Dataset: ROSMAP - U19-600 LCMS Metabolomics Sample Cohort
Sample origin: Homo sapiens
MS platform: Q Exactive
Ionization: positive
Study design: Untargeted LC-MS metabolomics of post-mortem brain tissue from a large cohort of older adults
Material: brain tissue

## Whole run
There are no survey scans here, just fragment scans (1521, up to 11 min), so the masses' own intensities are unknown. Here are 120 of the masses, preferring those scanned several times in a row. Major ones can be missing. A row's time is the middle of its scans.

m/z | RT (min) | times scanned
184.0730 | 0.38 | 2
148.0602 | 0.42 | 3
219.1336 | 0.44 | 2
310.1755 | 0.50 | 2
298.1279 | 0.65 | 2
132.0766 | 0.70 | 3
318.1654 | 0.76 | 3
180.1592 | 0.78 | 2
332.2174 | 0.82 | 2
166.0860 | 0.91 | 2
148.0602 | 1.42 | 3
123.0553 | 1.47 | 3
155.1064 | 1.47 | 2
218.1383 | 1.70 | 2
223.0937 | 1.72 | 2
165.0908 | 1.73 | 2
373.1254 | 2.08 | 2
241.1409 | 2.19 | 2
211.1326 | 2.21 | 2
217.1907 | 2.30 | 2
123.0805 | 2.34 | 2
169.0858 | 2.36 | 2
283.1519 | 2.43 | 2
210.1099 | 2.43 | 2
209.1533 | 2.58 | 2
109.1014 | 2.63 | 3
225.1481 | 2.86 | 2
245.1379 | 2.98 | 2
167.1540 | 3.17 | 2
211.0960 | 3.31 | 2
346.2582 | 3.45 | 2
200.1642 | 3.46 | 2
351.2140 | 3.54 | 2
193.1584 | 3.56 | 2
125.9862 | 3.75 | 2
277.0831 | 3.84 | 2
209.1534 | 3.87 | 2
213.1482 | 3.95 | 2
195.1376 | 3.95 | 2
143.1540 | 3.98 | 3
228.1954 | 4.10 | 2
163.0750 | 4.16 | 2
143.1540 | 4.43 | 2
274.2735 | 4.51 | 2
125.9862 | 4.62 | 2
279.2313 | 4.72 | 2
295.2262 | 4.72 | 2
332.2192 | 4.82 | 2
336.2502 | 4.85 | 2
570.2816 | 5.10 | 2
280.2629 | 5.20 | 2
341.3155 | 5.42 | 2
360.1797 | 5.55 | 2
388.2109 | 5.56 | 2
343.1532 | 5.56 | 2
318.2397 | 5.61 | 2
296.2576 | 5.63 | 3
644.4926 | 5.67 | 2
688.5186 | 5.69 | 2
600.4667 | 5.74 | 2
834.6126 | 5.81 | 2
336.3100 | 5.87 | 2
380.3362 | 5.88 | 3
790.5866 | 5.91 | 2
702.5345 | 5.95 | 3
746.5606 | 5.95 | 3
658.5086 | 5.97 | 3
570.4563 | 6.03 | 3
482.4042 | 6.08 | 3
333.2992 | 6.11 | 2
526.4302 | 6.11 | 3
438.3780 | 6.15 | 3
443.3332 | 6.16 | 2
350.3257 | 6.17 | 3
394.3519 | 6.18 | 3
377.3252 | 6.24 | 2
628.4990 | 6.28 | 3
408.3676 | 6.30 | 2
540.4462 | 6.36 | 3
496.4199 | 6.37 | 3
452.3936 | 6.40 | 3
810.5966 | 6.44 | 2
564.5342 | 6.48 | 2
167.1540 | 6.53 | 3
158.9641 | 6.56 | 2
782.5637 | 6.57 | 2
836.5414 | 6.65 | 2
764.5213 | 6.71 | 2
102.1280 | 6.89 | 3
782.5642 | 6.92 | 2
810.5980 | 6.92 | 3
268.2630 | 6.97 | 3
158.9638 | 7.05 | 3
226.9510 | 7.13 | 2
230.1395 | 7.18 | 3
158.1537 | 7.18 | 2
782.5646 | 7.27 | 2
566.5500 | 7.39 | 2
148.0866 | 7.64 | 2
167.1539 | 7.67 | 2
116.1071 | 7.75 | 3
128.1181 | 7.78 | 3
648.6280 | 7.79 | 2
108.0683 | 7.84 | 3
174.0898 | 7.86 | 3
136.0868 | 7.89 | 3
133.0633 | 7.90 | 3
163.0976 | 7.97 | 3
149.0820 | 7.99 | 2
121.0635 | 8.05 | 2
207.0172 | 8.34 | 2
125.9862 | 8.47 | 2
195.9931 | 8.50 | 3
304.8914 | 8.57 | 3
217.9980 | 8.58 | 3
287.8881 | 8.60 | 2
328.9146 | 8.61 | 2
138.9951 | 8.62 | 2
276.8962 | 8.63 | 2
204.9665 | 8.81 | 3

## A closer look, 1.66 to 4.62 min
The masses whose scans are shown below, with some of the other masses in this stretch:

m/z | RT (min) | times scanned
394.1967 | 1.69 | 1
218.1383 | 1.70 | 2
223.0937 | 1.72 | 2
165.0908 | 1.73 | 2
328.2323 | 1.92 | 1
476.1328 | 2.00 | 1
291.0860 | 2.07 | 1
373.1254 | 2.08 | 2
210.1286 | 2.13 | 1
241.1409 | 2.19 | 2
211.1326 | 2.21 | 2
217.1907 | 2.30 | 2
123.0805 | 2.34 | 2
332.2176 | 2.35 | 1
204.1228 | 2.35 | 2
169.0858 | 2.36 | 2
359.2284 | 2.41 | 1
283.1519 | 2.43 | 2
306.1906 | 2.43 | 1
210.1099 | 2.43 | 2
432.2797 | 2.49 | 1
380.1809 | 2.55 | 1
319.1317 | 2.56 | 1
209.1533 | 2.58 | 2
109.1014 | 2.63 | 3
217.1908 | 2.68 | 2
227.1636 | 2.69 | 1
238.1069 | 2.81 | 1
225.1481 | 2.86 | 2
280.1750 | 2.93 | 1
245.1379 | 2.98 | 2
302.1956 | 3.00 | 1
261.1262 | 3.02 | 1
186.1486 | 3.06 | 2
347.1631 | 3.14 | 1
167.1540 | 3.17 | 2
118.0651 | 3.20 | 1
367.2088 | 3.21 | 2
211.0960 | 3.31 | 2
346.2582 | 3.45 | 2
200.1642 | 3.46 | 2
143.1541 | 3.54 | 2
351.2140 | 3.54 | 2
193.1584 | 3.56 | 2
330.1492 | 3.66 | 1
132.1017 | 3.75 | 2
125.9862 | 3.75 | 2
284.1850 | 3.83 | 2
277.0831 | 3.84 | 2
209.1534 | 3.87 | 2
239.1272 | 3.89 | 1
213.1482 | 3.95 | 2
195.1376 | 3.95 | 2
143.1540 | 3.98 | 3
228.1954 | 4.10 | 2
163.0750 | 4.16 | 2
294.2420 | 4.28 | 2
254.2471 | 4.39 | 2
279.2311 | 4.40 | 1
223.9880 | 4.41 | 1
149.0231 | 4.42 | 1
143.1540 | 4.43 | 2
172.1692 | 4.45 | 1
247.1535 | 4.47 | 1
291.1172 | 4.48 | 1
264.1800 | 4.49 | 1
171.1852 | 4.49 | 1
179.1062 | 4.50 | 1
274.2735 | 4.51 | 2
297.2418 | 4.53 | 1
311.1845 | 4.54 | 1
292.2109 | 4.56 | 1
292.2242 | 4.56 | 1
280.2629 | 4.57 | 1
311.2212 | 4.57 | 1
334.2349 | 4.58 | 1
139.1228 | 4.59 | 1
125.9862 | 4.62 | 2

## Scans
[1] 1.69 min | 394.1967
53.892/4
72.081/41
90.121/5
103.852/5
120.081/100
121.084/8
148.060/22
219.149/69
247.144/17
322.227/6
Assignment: Fragments with one fitting formula: 148.060 C5H10NO4+, 120.081 C8H10N+. No formula scored well. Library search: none.

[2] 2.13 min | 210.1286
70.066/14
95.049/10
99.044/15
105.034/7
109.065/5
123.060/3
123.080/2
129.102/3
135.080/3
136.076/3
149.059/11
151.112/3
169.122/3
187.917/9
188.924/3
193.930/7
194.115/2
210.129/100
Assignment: Tentative composition C12H17FNO+. This spectrum alone may not be enough to confirm it.

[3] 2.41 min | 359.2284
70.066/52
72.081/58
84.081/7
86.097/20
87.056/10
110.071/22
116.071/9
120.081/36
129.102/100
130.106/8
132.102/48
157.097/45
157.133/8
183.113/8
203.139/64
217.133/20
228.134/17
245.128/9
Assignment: C16H31N4O5+; most likely C16H30N4O5 as [M+H]+. No structure assigned.
Fragment ions:
  70.066: C4H8N+
  72.081: C4H10N+
  84.081: C5H10N+
  86.097: C5H12N+
  87.056: C3H7N2O+
  110.071: C5H8N3+
  116.071: C5H10NO2+
  120.081: C8H10N+
  129.102: C6H13N2O+
  132.102: C6H14NO2+
  157.097: C7H13N2O2+
  157.133: C8H17N2O+
  183.113: C9H15N2O2+
  203.139: C9H19N2O3+
  217.133: C13H17N2O+
  228.134: C10H18N3O3+
  245.128: C14H17N2O2+

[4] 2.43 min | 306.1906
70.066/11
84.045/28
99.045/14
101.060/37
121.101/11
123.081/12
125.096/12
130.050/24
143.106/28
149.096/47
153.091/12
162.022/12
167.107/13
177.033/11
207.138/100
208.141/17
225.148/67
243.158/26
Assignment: The ion is C14H28NO6+.
Fragment ions:
  99.045: C5H7O2+
  101.060: C5H9O2+
  121.101: C9H13+
  123.081: C8H11O+
  125.096: C8H13O+
  143.106: C8H15O2+
  149.096: C10H13O+
  153.091: C9H13O2+
  167.107: C10H15O2+
  207.138: C13H19O2+
  225.148: C13H21O3+
  243.158: C13H23O4+ (loss of CH5NO2)

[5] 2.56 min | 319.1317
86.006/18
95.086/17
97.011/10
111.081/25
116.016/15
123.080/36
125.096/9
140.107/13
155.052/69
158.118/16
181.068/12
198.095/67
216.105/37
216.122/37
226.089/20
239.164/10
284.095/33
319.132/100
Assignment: Tentative composition C13H23N2O5S+.
Fragment ions:
  86.006: C3H4NS+
  95.086: C7H11+
  97.011: C5H5S+
  111.081: C7H11O+
  116.016: C4H6NOS+
  123.080: C8H11O+
  125.096: C8H13O+
  140.107: C8H14NO+
  155.052: C8H11OS+
  158.118: C8H16NO2+
  181.068: C10H13OS+
  198.095: C10H16NOS+
  216.105: C10H18NO2S+
  216.122: C10H18NO4+
  226.089: C11H16NO2S+ (loss of C2H7NO3)
  284.095: C13H18NO4S+ (loss of H2O + NH3)
  319.132: C13H23N2O5S+ (precursor)
Chance of each structure for C13H22N2O5S [M+H]+:
  O=C(O)CCCCCCC1NC(C(=O)NCC(=O)O)CS1 (in silico): 12%
  something else: 88%

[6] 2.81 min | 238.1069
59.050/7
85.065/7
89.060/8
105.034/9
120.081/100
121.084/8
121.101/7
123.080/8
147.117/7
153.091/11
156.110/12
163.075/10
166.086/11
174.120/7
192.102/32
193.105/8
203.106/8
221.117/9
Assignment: C12H16NO4+; most likely C12H15NO4 as [M+H]+. No structure assigned. Likely class: Carboxylic acids and derivatives.
Fragment ions:
  59.050: C3H7O+
  85.065: C5H9O+
  89.060: C4H9O2+
  105.034: C7H5O+
  120.081: C8H10N+
  121.101: C9H13+
  123.080: C8H11O+
  147.117: C11H15+ (loss of CHNO4)
  153.091: C9H13O2+ (loss of C3H3NO2)
  163.075: C10H11O2+ (loss of C2H5NO2)
  166.086: C9H12NO2+ (loss of C3H4O2)
  192.102: C11H14NO2+ (loss of CH2O2)
Chance of each structure for C12H15NO4 [M+H]+:
  N-lactoyl-phenylalanine, CC(O)C(=O)NC(Cc1ccccc1)C(=O)O: 39%
  something else: 61%

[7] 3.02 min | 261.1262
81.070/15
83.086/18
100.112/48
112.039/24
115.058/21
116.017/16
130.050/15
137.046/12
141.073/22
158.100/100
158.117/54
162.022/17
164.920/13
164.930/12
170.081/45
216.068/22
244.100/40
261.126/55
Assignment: C11H21N2O3S+; most likely C11H20N2O3S as [M+H]+. No structure assigned. Likely class: Carboxylic acids and derivatives.
Fragment ions:
  81.070: C6H9+
  83.086: C6H11+
  100.112: C6H14N+
  112.039: C5H6NO2+
  115.058: C6H11S+
  116.017: C4H6NOS+
  130.050: C5H8NO3+
  141.073: C8H13S+
  158.100: C8H16NS+
  158.117: C8H16NO2+
  162.022: C5H8NO3S+ (loss of C6H13N)
  170.081: C8H12NO3+ (loss of C3H9NS)
  216.068: C9H14NO3S+ (loss of C2H7N)
  244.100: C11H18NO3S+ (loss of NH3)
  261.126: C11H21N2O3S+ (precursor)
Chance of each structure for C11H20N2O3S [M+H]+:
  2-[(2-pentyl-1,3-thiazolidine-4-carbonyl)amino]acetic acid, CCCCCC1NC(C(=O)NCC(=O)O)CS1: 48%
  something else: 52%

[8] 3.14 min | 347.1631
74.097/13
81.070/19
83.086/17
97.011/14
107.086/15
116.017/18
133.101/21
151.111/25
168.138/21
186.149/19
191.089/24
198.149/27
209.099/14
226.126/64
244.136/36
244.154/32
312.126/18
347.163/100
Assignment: Tentative composition C15H27N2O5S+. This spectrum alone may not be enough to confirm it.
Fragment ions:
  74.097: C4H12N+
  81.070: C6H9+
  83.086: C6H11+
  97.011: C5H5S+
  107.086: C8H11+
  116.017: C4H6NOS+
  133.101: C10H13+
  151.111: C10H15O+
  168.138: C10H18NO+
  186.149: C10H20NO2+
  191.089: C12H15S+
  198.149: C11H20NO2+
  209.099: C12H17OS+
  226.126: C12H20NOS+
  244.136: C12H22NO2S+
  244.154: C12H22NO4+
  312.126: C15H22NO4S+ (loss of H2O + NH3)
  347.163: C15H27N2O5S+ (precursor)

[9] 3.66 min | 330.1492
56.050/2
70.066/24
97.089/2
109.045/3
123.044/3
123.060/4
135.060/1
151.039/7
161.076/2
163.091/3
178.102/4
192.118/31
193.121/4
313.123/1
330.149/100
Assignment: Level 2: Paroxetine | C19H20FNO3 | [M+H]+ | Fc1ccc(C2CCNCC2COc2ccc3c(c2)OCO3)cc1. Compound class: Organoheterocyclic compounds / Piperidines.
Fragment ions:
  56.050: C3H6N+
  70.066: C4H8N+
  109.045: C7H6F+ fluorobenzyl
  123.044: C7H7O2+
  123.060: C8H8F+
  135.060: C9H8F+
  151.039: C8H7O3+
  161.076: C11H10F+
  163.091: C11H12F+
  178.102: C11H13FN+
  192.118: C12H15FN+
  313.123: C19H18FO3+ (loss of NH3)
  330.149: C19H21FNO3+ (precursor)

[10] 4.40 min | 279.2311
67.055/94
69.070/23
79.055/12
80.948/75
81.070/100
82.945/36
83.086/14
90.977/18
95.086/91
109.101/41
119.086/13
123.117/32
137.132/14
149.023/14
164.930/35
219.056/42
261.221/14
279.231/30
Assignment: Tentatively the lipid FA 18:2;O (C18H32O3, [M+H-H2O]+).
Fragment ions:
  67.055: C5H7+
  69.070: C5H9+
  79.055: C6H7+
  81.070: C6H9+
  83.086: C6H11+
  95.086: C7H11+
  109.101: C8H13+
  119.086: C9H11+
  123.117: C9H15+
  137.132: C10H17+
  261.221: C18H29O+ (loss of H2O)
  279.231: C18H31O2+ (precursor)

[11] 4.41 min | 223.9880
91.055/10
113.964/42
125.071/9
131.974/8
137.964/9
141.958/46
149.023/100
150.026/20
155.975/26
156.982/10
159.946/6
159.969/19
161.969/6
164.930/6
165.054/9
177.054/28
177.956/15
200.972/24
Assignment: Reads as inorganic or metal-containing ion.

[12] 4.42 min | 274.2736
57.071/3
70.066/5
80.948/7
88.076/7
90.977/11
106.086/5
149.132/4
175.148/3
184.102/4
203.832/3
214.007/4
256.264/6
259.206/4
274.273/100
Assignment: The ion is C16H36NO2+.

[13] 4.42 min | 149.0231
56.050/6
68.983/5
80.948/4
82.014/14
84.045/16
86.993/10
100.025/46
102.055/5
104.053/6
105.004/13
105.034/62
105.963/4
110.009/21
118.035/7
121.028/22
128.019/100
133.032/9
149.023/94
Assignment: The ion is C8H5O3+.

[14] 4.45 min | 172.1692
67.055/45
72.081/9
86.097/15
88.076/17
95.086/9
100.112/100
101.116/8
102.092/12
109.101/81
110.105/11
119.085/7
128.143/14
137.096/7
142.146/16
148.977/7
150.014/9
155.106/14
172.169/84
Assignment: C10H22NO+; most likely C10H21NO as [M+H]+. No structure assigned.
Fragment ions:
  67.055: C5H7+
  72.081: C4H10N+
  86.097: C5H12N+ (loss of C5H10O)
  88.076: C4H10NO+ (loss of C6H12)
  95.086: C7H11+
  100.112: C6H14N+ (loss of C4H8O)
  102.092: C5H12NO+ (loss of C5H10)
  109.101: C8H13+
  128.143: C8H18N+ (loss of C2H4O)
  172.169: C10H22NO+ (precursor)

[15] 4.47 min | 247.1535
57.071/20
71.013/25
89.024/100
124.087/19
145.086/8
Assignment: [M+H]+ of C12H22O5; best candidate, uncertain: dibutyl (s)-malate, CCCCOC(=O)CC(O)C(=O)OCCCC. Likely class: Hydroxy acids and derivatives.
Fragment ions:
  57.071: C4H9+
  71.013: C3H3O2+
  89.024: C3H5O3+
  145.086: C7H13O3+
Chance of each structure for C12H22O5 [M+H]+:
  dibutyl (s)-malate, CCCCOC(=O)CC(O)C(=O)OCCCC: 67%
  something else: 33%

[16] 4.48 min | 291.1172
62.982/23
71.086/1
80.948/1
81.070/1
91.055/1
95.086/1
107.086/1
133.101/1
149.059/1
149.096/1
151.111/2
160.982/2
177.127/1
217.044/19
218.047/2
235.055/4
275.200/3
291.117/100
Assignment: Appears at about the same time as scan 15, and the two masses fit one molecule, C12H22O5, as [M+H]+ there and [M+2Na-H]+ here. Without that clue: Neutral losses: C4H8 to 235.055. Fragments with one fitting formula: 151.111 C10H15O+. No formula scored well. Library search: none.

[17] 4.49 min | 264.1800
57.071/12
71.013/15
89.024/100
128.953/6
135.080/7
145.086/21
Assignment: Appears at about the same time as scan 15, and the two masses fit one molecule, C12H22O5, as [M+H]+ there and [M+NH4]+ here. Likely dibutyl (s)-malate, CCCCOC(=O)CC(O)C(=O)OCCCC (C12H22O5, [M+NH4]+).
Fragment ions:
  57.071: C4H9+
  71.013: C3H3O2+
  89.024: C3H5O3+
  135.080: C9H11O+
  145.086: C7H13O3+
Chance of each structure for C12H22O5 [M+NH4]+:
  dibutyl (s)-malate, CCCCOC(=O)CC(O)C(=O)OCCCC: 73%
  something else: 27%

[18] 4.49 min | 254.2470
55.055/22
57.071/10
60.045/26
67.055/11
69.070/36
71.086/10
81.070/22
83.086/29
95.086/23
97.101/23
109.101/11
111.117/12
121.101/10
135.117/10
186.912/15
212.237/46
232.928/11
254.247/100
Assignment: C16H32NO+; most likely C16H31NO as [M+H]+. No structure assigned.
Fragment ions:
  55.055: C4H7+
  57.071: C4H9+
  60.045: C2H6NO+
  67.055: C5H7+
  69.070: C5H9+
  71.086: C5H11+
  81.070: C6H9+
  83.086: C6H11+
  95.086: C7H11+
  97.101: C7H13+
  109.101: C8H13+
  111.117: C8H15+
  121.101: C9H13+
  135.117: C10H15+
  212.237: C14H30N+ (loss of C2H2O)
  254.247: C16H32NO+ (precursor)
Chance of each structure for C16H31NO [M+H]+:
  N-[(E)-tetradec-2-enyl]acetamide, CCCCCCCCCCCC=CCNC(C)=O: 22%
  something else: 78%

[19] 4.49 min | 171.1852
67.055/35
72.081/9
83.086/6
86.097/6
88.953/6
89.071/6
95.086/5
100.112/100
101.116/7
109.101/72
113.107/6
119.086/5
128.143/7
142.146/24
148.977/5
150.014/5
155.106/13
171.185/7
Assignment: C10H23N2+; most likely C10H22N2 as [M+H]+. No structure assigned.
Fragment ions:
  67.055: C5H7+
  72.081: C4H10N+ (loss of C6H13N)
  83.086: C6H11+ (loss of C4H12N2)
  86.097: C5H12N+ (loss of C5H11N)
  100.112: C6H14N+ (loss of C4H9N)
  113.107: C6H13N2+ (loss of C4H10)
  128.143: C8H18N+ (loss of C2H5N)
  171.185: C10H23N2+ (precursor)

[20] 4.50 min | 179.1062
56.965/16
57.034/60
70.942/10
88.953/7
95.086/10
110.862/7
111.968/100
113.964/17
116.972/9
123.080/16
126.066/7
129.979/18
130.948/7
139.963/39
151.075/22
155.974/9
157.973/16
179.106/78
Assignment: The ion is C11H15O2+. A better scan would help confirm this. Much of the strong signal is not assigned to this ion.

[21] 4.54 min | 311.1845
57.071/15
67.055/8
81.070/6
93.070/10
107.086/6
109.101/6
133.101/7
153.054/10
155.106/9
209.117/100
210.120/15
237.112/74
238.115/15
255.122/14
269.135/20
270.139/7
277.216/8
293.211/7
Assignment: C17H27O5+; most likely C17H26O5 as [M+H]+. No structure assigned.
Fragment ions:
  57.071: C4H9+
  67.055: C5H7+
  81.070: C6H9+
  93.070: C7H9+
  107.086: C8H11+
  109.101: C8H13+
  133.101: C10H13+
  153.054: C8H9O3+
  155.106: C9H15O2+
  209.117: C12H17O3+
  237.112: C13H17O4+ (loss of C4H10O)
  255.122: C13H19O5+ (loss of C4H8)

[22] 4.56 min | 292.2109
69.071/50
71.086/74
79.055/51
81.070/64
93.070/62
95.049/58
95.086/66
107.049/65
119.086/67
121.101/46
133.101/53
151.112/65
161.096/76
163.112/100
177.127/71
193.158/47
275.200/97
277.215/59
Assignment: Fragments with one fitting formula: 133.101 C10H13+, 121.101 C9H13+, 119.086 C9H11+, 95.086 C7H11+, 93.070 C7H9+, 81.070 C6H9+, 79.055 C6H7+. No formula scored well. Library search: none.

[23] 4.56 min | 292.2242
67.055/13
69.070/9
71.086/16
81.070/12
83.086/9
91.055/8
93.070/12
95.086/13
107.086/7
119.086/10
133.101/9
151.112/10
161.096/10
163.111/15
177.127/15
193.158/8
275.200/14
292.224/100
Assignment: Fragments with one fitting formula: 95.086 C7H11+, 91.055 C7H7+, 83.086 C6H11+. No formula scored well. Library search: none.

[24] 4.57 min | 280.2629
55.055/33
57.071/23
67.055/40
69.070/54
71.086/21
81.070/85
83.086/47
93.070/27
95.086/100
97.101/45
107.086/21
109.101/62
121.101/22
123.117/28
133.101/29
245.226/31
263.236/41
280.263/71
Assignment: Tentatively the lipid FA 18:2 amide (C18H33NO, [M+H]+).
Fragment ions:
  55.055: C4H7+
  57.071: C4H9+
  67.055: C5H7+
  69.070: C5H9+
  71.086: C5H11+
  81.070: C6H9+
  83.086: C6H11+
  93.070: C7H9+
  95.086: C7H11+
  97.101: C7H13+
  107.086: C8H11+
  109.101: C8H13+
  121.101: C9H13+
  123.117: C9H15+
  133.101: C10H13+
  245.226: C18H29+ (loss of H2O + NH3)
  263.236: C18H31O+ (loss of NH3)
  280.263: C18H34NO+ (precursor)

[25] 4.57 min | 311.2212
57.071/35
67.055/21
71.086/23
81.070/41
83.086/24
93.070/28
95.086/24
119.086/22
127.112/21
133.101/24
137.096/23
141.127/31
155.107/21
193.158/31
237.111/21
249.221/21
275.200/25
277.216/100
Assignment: The ion is C18H31O4+.
Fragment ions:
  57.071: C4H9+
  67.055: C5H7+
  71.086: C5H11+
  81.070: C6H9+
  83.086: C6H11+
  93.070: C7H9+
  95.086: C7H11+
  119.086: C9H11+
  127.112: C8H15O+
  133.101: C10H13+
  137.096: C9H13O+
  141.127: C9H17O+
  155.107: C9H15O2+
  193.158: C13H21O+
  249.221: C17H29O+ (loss of CH2O3)
  275.200: C18H27O2+ (loss of 2 H2O)

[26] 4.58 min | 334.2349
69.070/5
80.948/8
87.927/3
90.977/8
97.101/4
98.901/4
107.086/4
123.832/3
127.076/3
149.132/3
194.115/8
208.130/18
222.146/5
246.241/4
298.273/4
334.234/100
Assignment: Tentative composition C18H33NNaO3+. A better scan would help confirm this.
Fragment ions:
  69.070: C5H9+
  97.101: C7H13+
  107.086: C8H11+
  127.076: C7H11O2+
  149.132: C11H17+
  194.115: C9H17NNaO2+
  208.130: C10H19NNaO2+
  222.146: C11H21NNaO2+
  334.234: C18H33NNaO3+ (precursor)

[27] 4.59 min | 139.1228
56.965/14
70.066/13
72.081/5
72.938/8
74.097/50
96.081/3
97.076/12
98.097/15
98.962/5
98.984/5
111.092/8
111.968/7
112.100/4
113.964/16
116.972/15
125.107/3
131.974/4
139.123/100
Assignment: Tentative composition C8H15N2+. This spectrum alone may not be enough to confirm it.
Fragment ions:
  70.066: C4H8N+ (loss of C4H7N)
  72.081: C4H10N+ (loss of C4H5N)
  74.097: C4H12N+ (loss of C4H3N)
  96.081: C6H10N+ (loss of C2H5N)
  97.076: C5H9N2+ (loss of C3H6)
  98.097: C6H12N+ (loss of C2H3N)
  111.092: C6H11N2+ (loss of C2H4)
  125.107: C7H13N2+ (loss of CH2)
  139.123: C8H15N2+ (precursor)

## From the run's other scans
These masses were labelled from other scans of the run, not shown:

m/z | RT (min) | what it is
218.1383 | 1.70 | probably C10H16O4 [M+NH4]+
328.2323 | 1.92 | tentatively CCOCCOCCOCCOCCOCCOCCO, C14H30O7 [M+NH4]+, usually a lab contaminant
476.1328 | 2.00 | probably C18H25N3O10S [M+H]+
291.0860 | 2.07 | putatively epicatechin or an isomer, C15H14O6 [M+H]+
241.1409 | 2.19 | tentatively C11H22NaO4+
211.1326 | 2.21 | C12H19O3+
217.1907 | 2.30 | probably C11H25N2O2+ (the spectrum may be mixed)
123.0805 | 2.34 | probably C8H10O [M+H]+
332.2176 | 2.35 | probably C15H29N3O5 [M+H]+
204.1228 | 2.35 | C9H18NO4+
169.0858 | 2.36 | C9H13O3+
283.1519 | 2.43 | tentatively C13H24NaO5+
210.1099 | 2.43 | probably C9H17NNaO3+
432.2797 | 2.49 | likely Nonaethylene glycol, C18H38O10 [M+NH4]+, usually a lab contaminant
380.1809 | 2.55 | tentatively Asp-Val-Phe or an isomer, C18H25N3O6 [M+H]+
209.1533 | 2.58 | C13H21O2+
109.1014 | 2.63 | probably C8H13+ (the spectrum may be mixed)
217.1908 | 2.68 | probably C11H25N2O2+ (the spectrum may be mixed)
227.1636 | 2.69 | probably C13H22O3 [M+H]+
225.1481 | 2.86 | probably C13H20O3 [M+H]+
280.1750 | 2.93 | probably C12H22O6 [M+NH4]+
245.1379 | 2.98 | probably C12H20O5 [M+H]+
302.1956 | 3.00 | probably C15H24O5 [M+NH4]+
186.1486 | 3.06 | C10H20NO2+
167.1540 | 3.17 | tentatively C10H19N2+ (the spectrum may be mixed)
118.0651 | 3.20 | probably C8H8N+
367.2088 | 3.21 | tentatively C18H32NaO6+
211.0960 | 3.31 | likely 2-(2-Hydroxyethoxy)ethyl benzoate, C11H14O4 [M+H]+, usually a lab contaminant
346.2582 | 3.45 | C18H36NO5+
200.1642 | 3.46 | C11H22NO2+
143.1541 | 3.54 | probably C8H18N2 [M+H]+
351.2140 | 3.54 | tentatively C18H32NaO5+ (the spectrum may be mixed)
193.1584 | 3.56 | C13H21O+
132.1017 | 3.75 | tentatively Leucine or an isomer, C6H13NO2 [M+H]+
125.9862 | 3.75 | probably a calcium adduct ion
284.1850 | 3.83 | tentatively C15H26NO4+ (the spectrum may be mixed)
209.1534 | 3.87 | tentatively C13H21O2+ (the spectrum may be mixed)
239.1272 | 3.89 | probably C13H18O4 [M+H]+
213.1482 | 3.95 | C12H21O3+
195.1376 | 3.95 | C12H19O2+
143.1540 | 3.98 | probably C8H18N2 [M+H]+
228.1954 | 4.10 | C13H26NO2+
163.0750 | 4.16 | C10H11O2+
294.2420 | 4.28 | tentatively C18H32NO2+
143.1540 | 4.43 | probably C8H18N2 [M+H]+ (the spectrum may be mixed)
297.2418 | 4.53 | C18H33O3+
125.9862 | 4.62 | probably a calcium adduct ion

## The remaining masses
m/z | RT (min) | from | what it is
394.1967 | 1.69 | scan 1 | unlabelled
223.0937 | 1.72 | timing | probably [M+Na]+ of the molecule that gives 218.1383 (C10H16O4)
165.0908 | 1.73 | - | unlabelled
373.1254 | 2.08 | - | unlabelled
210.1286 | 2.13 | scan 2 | tentatively C12H17FNO+
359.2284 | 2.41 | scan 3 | probably C16H30N4O5 [M+H]+
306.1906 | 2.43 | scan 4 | C14H28NO6+
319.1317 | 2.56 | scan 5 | tentatively C13H23N2O5S+
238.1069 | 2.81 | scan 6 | probably C12H15NO4 [M+H]+
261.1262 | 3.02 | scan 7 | probably C11H20N2O3S [M+H]+
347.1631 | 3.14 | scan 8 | tentatively C15H27N2O5S+
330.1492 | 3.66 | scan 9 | putatively Paroxetine, C19H20FNO3 [M+H]+
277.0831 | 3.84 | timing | probably [M+K]+ of the molecule that gives 239.1272 (C13H18O4)
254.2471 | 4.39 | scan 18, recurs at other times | probably C16H31NO [M+H]+ (perhaps background, or a peak's tail)
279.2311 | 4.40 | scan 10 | tentatively FA 18:2;O, C18H32O3 [M+H-H2O]+
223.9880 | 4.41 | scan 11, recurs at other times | probably an inorganic or metal-containing ion (perhaps background, or a peak's tail)
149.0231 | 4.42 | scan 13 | probably C8H5O3+
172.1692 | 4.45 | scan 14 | probably C10H21NO [M+H]+
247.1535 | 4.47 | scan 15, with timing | probably [M+H]+ of the molecule that gives 264.1800 (likely dibutyl (s)-malate), usually a lab contaminant
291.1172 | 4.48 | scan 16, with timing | probably [M+2Na-H]+ of the molecule that gives 264.1800 (likely dibutyl (s)-malate), usually a lab contaminant
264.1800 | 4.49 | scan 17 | likely dibutyl (s)-malate, C12H22O5 [M+NH4]+, usually a lab contaminant
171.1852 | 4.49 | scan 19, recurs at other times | probably C10H22N2 [M+H]+ (perhaps background, or a peak's tail)
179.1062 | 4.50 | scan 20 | probably C11H15O2+ (the spectrum may be mixed)
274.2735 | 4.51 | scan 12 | probably C16H36NO2+
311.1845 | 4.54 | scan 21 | probably C17H26O5 [M+H]+
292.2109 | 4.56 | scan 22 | unlabelled
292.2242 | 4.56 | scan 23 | unlabelled
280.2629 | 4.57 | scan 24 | tentatively FA 18:2 amide, C18H33NO [M+H]+
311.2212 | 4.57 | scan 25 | C18H31O4+
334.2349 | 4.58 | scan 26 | tentatively C18H33NNaO3+
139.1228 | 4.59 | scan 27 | tentatively C8H15N2+

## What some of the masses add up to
- At 1.70 min, 2 masses probably come from one molecule, C10H16O4: 218.1383 [M+NH4]+ and 223.0937 [M+Na]+.
- At 3.89 min, 2 masses probably come from one molecule, C13H18O4: 239.1272 [M+H]+ and 277.0831 [M+K]+.
- At 4.49 min, 3 masses probably come from one molecule, likely dibutyl (s)-malate (C12H22O5), usually a lab contaminant: 264.1800 [M+NH4]+, 247.1535 [M+H]+ and 291.1172 [M+2Na-H]+.